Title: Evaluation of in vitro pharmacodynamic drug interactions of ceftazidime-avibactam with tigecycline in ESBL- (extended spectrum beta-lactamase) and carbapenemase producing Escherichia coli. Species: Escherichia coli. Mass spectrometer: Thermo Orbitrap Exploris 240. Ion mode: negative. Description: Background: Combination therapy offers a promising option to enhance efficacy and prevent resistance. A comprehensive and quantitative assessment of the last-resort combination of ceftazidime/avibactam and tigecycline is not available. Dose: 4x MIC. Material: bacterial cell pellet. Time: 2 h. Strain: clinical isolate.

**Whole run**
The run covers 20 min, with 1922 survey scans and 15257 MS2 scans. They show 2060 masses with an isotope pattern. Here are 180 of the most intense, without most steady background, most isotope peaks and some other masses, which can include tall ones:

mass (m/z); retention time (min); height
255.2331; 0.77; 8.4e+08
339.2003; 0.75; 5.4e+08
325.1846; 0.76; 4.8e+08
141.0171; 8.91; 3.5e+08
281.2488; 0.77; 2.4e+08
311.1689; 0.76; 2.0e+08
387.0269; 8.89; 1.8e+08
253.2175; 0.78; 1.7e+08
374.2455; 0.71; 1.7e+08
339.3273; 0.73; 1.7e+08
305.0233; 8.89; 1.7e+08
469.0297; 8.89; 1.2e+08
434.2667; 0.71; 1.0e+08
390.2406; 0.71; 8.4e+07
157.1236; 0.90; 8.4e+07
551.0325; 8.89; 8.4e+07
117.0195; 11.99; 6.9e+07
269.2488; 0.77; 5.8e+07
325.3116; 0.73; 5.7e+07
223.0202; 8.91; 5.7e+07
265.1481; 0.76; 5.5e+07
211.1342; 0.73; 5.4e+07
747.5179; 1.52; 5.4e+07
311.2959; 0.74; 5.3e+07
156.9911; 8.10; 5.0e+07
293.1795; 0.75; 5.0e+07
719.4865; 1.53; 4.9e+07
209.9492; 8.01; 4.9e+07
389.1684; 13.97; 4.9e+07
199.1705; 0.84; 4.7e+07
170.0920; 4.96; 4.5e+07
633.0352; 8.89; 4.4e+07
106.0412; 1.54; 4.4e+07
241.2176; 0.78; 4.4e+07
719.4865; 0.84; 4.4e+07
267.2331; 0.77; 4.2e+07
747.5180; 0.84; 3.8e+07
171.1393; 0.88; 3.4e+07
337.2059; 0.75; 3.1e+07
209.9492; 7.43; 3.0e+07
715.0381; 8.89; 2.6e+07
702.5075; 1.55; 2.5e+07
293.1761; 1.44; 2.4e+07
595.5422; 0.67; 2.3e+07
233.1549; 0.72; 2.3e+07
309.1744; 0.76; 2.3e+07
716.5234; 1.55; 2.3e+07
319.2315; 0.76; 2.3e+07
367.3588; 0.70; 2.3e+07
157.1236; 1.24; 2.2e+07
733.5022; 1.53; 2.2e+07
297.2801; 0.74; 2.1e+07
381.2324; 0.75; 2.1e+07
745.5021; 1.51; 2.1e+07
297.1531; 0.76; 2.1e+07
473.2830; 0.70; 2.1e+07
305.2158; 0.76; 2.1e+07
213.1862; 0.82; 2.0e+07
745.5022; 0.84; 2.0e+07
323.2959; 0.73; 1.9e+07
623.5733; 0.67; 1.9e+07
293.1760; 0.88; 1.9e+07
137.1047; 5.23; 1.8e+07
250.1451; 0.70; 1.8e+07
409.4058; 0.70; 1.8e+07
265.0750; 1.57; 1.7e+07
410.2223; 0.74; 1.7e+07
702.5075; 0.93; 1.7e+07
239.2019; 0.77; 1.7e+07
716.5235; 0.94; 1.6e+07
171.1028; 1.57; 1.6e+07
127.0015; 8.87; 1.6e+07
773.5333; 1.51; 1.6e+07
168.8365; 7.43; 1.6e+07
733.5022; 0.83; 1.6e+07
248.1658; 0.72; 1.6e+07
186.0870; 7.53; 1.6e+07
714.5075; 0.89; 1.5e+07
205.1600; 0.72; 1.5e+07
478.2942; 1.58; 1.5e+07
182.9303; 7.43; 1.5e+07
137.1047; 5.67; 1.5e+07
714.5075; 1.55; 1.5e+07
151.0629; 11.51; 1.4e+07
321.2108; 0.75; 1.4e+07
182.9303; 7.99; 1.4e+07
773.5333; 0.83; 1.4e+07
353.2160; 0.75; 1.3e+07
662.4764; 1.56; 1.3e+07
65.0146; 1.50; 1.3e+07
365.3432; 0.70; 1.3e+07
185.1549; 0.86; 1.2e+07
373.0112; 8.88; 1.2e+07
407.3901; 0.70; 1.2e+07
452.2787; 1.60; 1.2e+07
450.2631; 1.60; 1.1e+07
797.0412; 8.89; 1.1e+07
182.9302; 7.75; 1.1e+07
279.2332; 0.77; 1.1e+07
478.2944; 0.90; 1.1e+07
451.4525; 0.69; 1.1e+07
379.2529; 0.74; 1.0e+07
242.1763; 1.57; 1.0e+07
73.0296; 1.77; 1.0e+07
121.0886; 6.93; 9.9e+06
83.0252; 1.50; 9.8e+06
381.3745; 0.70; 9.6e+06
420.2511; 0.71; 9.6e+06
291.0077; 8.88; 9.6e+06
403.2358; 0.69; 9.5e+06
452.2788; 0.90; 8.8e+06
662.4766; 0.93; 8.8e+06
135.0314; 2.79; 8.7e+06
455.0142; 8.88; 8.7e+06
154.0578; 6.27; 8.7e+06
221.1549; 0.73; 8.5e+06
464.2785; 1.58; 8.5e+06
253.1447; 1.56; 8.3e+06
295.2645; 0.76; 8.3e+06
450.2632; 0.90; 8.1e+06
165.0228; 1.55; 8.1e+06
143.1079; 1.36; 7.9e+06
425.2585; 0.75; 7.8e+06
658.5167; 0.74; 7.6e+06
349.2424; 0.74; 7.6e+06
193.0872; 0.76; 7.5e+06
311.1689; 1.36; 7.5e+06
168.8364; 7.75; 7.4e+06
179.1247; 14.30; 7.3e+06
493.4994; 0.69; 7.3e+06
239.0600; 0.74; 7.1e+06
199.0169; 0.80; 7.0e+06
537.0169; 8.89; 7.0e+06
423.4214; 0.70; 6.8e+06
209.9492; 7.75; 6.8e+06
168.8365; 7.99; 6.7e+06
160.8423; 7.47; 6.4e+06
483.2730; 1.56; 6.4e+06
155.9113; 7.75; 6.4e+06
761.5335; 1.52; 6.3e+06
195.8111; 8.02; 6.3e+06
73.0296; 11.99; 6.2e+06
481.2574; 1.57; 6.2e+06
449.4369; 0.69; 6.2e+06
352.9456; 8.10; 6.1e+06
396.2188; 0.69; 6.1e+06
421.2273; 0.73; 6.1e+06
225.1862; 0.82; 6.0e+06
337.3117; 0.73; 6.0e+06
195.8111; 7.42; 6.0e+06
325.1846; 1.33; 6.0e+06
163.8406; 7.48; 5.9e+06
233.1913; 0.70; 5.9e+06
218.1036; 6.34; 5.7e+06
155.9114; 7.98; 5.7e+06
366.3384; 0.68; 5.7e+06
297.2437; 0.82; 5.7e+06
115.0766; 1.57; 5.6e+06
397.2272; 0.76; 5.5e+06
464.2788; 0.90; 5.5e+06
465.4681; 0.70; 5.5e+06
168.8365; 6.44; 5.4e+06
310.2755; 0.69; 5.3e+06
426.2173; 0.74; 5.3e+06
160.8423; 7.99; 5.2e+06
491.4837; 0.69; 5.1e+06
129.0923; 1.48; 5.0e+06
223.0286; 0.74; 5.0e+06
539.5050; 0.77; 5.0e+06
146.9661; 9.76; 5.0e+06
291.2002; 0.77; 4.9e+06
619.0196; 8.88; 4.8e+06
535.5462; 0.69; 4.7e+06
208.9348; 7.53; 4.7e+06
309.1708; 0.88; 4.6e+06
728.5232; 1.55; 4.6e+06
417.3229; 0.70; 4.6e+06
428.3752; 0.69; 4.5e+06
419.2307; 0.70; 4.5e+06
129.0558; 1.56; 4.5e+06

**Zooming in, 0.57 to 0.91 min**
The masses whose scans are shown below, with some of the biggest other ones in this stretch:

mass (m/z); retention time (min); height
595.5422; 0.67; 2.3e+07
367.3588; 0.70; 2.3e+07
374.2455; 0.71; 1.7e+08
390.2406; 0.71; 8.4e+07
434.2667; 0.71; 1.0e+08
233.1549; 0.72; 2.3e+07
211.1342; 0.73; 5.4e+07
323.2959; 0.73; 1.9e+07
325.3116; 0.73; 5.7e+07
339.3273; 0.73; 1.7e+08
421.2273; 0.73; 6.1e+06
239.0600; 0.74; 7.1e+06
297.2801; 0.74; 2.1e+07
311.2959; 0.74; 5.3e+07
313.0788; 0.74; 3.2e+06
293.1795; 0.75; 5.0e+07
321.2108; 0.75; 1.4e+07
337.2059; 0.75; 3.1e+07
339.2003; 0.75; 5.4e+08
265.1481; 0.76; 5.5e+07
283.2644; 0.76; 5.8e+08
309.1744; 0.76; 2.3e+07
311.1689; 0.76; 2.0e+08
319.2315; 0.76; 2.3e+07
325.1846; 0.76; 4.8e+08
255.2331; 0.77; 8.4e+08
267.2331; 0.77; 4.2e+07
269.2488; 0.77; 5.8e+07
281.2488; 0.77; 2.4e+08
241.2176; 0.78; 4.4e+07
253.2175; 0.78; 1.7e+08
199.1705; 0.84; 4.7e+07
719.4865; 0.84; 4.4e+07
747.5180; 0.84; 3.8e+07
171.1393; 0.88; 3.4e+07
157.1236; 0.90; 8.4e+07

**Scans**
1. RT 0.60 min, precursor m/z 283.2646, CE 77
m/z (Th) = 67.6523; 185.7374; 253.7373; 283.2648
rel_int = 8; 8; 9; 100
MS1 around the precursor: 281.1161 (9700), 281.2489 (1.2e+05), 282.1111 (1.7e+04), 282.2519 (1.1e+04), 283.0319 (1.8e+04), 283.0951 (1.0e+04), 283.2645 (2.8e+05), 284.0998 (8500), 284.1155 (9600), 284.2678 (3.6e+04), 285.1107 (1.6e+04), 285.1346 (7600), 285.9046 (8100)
Composition C18H35O2-; not identified further. A better scan would help confirm this.

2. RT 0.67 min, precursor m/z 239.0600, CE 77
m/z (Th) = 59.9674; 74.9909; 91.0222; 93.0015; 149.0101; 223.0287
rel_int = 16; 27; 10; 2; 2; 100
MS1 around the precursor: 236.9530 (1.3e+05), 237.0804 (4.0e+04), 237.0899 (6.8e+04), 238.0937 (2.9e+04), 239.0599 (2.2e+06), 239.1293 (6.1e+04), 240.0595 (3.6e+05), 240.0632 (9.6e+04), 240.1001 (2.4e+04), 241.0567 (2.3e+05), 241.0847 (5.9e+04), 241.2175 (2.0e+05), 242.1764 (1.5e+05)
Formula candidates: C8H15O6S- 0.86. The first would be C8H16O6S as [M-H]-. Assuming C8H15O6S-: fragments: 223.0287 C7H11O6S-, 91.0222 C3H7OS-, 74.9909 C2H3OS-.

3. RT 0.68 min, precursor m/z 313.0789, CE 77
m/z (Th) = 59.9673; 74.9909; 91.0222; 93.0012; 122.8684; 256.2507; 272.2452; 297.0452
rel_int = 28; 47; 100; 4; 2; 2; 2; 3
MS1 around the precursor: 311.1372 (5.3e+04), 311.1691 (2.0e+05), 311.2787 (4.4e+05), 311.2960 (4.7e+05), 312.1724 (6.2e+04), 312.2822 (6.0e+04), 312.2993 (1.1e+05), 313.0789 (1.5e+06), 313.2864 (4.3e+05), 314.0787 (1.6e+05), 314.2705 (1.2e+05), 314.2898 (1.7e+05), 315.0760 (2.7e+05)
Formula candidates: C11H21O6S2- 0.78. The first would be C11H22O6S2 as [M-H]-. Assuming C11H21O6S2-: assigned ions: 93.0012 C2H5O2S-, 91.0222 C3H7OS-, 74.9909 C2H3OS-.

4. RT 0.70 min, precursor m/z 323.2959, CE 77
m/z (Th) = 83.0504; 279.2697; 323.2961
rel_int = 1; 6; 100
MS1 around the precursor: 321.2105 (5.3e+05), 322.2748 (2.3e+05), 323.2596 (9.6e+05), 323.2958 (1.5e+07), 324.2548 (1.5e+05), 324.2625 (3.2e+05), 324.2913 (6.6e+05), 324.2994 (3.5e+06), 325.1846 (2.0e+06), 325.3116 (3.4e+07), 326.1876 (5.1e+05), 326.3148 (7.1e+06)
C21H39O2-; most likely C21H40O2 as [M-H]-. No structure assigned.
Fragment ions:
- 323.2961 = precursor
- 279.2697 = C19H35O- (loss of C2H4O)
- 83.0504 = C5H7O-

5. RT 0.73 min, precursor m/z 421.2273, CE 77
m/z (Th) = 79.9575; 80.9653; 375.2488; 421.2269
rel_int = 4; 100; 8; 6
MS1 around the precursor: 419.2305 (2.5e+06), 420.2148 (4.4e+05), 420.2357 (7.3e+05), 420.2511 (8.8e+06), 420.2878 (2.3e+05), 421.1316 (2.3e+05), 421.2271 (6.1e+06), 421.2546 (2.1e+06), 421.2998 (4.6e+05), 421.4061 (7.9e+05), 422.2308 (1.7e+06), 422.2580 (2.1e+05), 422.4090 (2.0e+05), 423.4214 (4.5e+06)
C20H37O7S-; most likely C20H38O7S as [M-H]-. No structure assigned.
Fragment ions:
- 421.2269 = precursor
- 80.9653 = HO3S-

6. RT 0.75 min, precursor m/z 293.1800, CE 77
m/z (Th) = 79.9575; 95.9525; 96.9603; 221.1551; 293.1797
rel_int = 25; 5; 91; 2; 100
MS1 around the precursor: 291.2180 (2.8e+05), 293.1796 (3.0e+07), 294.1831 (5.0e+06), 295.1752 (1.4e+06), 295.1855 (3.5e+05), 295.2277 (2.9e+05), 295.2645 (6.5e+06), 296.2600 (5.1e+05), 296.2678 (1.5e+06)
C14H29O4S-; most likely C14H30O4S as [M-H]-. No structure assigned.
Fragment ions:
- 293.1797 = precursor
- 96.9603 = HO4S- (loss of C14H28)

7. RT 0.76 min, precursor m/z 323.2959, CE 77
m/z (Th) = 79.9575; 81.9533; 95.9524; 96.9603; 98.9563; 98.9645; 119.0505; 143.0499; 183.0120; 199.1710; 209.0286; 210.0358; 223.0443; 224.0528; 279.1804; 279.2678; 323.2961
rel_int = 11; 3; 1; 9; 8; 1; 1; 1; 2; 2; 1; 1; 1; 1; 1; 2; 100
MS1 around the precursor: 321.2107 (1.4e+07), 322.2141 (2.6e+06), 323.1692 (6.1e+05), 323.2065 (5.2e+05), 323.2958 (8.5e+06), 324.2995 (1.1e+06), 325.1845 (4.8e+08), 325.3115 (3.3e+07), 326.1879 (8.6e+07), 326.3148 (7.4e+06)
Composition C21H39O2-; not identified further. A better scan would help confirm this.

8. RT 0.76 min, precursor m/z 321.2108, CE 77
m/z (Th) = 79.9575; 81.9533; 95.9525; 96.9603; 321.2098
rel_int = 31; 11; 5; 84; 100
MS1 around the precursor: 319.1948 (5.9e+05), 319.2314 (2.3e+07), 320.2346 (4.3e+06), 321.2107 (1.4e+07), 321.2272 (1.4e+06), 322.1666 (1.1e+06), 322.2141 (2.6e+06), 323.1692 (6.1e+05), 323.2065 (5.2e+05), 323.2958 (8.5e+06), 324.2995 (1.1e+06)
C16H33O4S-; most likely C16H34O4S as [M-H]-. No structure assigned. Likely class: Organic sulfuric acids and derivatives.
Possible structures for C16H34O4S [M-H]- (probability):
- 0.05 Hexadecyl sulfate, CCCCCCCCCCCCCCCCOS(=O)(=O)O
- 0.05 2-hexyldecyl hydrogen sulfate, CCCCCCCCC(CCCCCC)COS(=O)(=O)O
- 0.90 other
Fragment ions:
- 321.2098 = precursor
- 96.9603 = HO4S-

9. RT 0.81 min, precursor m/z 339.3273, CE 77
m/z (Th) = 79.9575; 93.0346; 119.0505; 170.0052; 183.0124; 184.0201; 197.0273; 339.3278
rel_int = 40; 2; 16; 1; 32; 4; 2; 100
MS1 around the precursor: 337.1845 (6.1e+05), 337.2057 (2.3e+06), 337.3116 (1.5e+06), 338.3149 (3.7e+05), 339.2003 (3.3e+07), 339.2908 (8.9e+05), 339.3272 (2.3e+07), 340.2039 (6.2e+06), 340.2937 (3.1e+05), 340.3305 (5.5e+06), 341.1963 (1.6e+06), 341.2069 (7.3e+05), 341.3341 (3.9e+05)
Ion formula probably C22H43O2-. The spectrum may be mixed.

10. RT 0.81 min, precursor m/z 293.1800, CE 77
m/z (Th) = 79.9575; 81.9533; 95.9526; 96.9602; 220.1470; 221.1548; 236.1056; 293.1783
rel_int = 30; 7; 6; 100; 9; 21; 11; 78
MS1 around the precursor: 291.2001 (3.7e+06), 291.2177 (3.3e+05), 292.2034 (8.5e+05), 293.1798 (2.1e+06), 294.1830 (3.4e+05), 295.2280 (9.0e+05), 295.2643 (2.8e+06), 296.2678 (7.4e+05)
[M-H]- of C14H30O4S; a weak lead is Myristyl sulfate, CCCCCCCCCCCCCCOS(=O)(=O)O or something close to it.
Fragment ions:
- 293.1783 = precursor
- 221.1548 = C14H21O2-
- 96.9602 = HO4S- (loss of C14H28)

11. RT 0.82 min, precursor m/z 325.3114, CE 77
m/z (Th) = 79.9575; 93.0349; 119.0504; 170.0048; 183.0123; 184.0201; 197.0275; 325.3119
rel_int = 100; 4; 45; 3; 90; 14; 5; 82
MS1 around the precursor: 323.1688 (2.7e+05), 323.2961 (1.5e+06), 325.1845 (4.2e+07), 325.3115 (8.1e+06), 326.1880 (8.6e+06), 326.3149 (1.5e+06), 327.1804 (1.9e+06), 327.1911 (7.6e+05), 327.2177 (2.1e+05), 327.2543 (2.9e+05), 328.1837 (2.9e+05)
Ion formula probably C21H41O2-. The spectrum may be mixed.

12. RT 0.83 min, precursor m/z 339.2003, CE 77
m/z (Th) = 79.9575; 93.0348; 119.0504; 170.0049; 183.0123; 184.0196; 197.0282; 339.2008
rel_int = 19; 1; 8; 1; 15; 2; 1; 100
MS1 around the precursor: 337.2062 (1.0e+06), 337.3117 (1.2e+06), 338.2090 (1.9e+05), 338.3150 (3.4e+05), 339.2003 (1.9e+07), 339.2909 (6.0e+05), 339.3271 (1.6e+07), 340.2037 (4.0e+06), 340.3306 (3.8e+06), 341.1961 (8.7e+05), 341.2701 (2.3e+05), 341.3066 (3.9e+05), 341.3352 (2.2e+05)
Likely calcium adduct ion: CaC13H35N2O3S-.

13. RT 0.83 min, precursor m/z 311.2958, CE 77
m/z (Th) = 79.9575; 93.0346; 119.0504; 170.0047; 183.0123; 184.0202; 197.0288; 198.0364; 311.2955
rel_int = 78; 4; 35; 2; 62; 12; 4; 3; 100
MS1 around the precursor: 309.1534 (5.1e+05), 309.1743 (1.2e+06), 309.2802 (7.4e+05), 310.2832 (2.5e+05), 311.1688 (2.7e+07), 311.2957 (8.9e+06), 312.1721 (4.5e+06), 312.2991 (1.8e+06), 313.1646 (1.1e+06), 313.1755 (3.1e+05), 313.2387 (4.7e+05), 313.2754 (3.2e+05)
C20H39O2-; most likely C20H40O2 as [M-H]-. No structure assigned. The spectrum may be mixed.

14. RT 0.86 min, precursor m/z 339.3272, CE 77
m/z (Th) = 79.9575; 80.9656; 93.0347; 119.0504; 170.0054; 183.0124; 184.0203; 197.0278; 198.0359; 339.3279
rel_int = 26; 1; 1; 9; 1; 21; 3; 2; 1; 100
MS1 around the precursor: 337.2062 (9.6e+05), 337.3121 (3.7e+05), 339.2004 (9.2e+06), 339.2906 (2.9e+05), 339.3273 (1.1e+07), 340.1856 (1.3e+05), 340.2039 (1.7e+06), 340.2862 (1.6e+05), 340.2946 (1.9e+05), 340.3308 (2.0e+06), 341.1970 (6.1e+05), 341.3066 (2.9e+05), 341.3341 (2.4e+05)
Ion formula probably C22H43O2-.

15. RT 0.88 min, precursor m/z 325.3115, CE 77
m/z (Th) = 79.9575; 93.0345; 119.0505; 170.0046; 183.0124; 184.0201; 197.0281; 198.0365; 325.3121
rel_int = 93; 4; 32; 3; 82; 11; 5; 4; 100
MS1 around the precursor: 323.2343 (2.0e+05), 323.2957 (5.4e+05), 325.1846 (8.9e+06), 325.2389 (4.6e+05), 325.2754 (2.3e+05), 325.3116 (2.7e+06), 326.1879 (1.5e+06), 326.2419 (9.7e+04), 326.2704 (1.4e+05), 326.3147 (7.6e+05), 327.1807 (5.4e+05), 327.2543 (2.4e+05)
Ion formula probably C21H41O2-. The spectrum may be mixed.

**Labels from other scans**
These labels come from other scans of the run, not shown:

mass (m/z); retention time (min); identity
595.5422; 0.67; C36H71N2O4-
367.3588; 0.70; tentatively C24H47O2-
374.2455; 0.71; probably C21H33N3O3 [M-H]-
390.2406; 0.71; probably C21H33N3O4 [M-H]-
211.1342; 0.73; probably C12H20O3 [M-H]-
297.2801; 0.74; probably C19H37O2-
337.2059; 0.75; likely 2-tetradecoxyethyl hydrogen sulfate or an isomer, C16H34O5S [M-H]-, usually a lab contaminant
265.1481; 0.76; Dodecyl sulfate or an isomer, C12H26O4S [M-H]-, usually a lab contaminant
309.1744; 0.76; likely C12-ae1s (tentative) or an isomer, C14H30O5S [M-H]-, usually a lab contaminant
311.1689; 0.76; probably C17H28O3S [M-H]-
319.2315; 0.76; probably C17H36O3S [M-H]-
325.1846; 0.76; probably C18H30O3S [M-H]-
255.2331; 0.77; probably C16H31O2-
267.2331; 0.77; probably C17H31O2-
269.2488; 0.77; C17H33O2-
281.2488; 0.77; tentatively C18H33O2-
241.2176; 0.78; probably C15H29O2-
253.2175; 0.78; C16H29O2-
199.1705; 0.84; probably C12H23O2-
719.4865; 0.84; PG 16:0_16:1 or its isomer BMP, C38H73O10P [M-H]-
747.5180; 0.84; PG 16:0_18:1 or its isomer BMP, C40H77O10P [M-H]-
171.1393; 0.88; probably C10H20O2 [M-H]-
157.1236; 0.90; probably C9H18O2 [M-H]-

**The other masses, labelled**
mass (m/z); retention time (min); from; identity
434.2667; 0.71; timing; probably [M+CH3COO]- of the molecule that gives 374.2455 (C21H33N3O3)
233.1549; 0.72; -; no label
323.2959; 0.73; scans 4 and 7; probably C21H40O2 [M-H]-
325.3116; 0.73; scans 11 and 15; tentatively C21H41O2- (the spectrum may be mixed)
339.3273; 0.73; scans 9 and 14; tentatively C22H43O2- (the spectrum may be mixed)
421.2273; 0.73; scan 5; probably C20H38O7S [M-H]-
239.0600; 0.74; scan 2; no label
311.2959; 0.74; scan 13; probably C20H40O2 [M-H]- (the spectrum may be mixed)
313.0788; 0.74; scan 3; no label
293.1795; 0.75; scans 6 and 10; tentatively Myristyl sulfate or an isomer, C14H30O4S [M-H]-, usually a lab contaminant
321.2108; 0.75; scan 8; probably C16H34O4S [M-H]-
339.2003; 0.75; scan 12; probably a calcium adduct ion
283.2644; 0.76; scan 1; probably C18H35O2-

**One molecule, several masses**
- At 0.71 min, 2 masses probably come from one molecule, C21H33N3O3: 374.2455 [M-H]- and 434.2667 [M+CH3COO]-.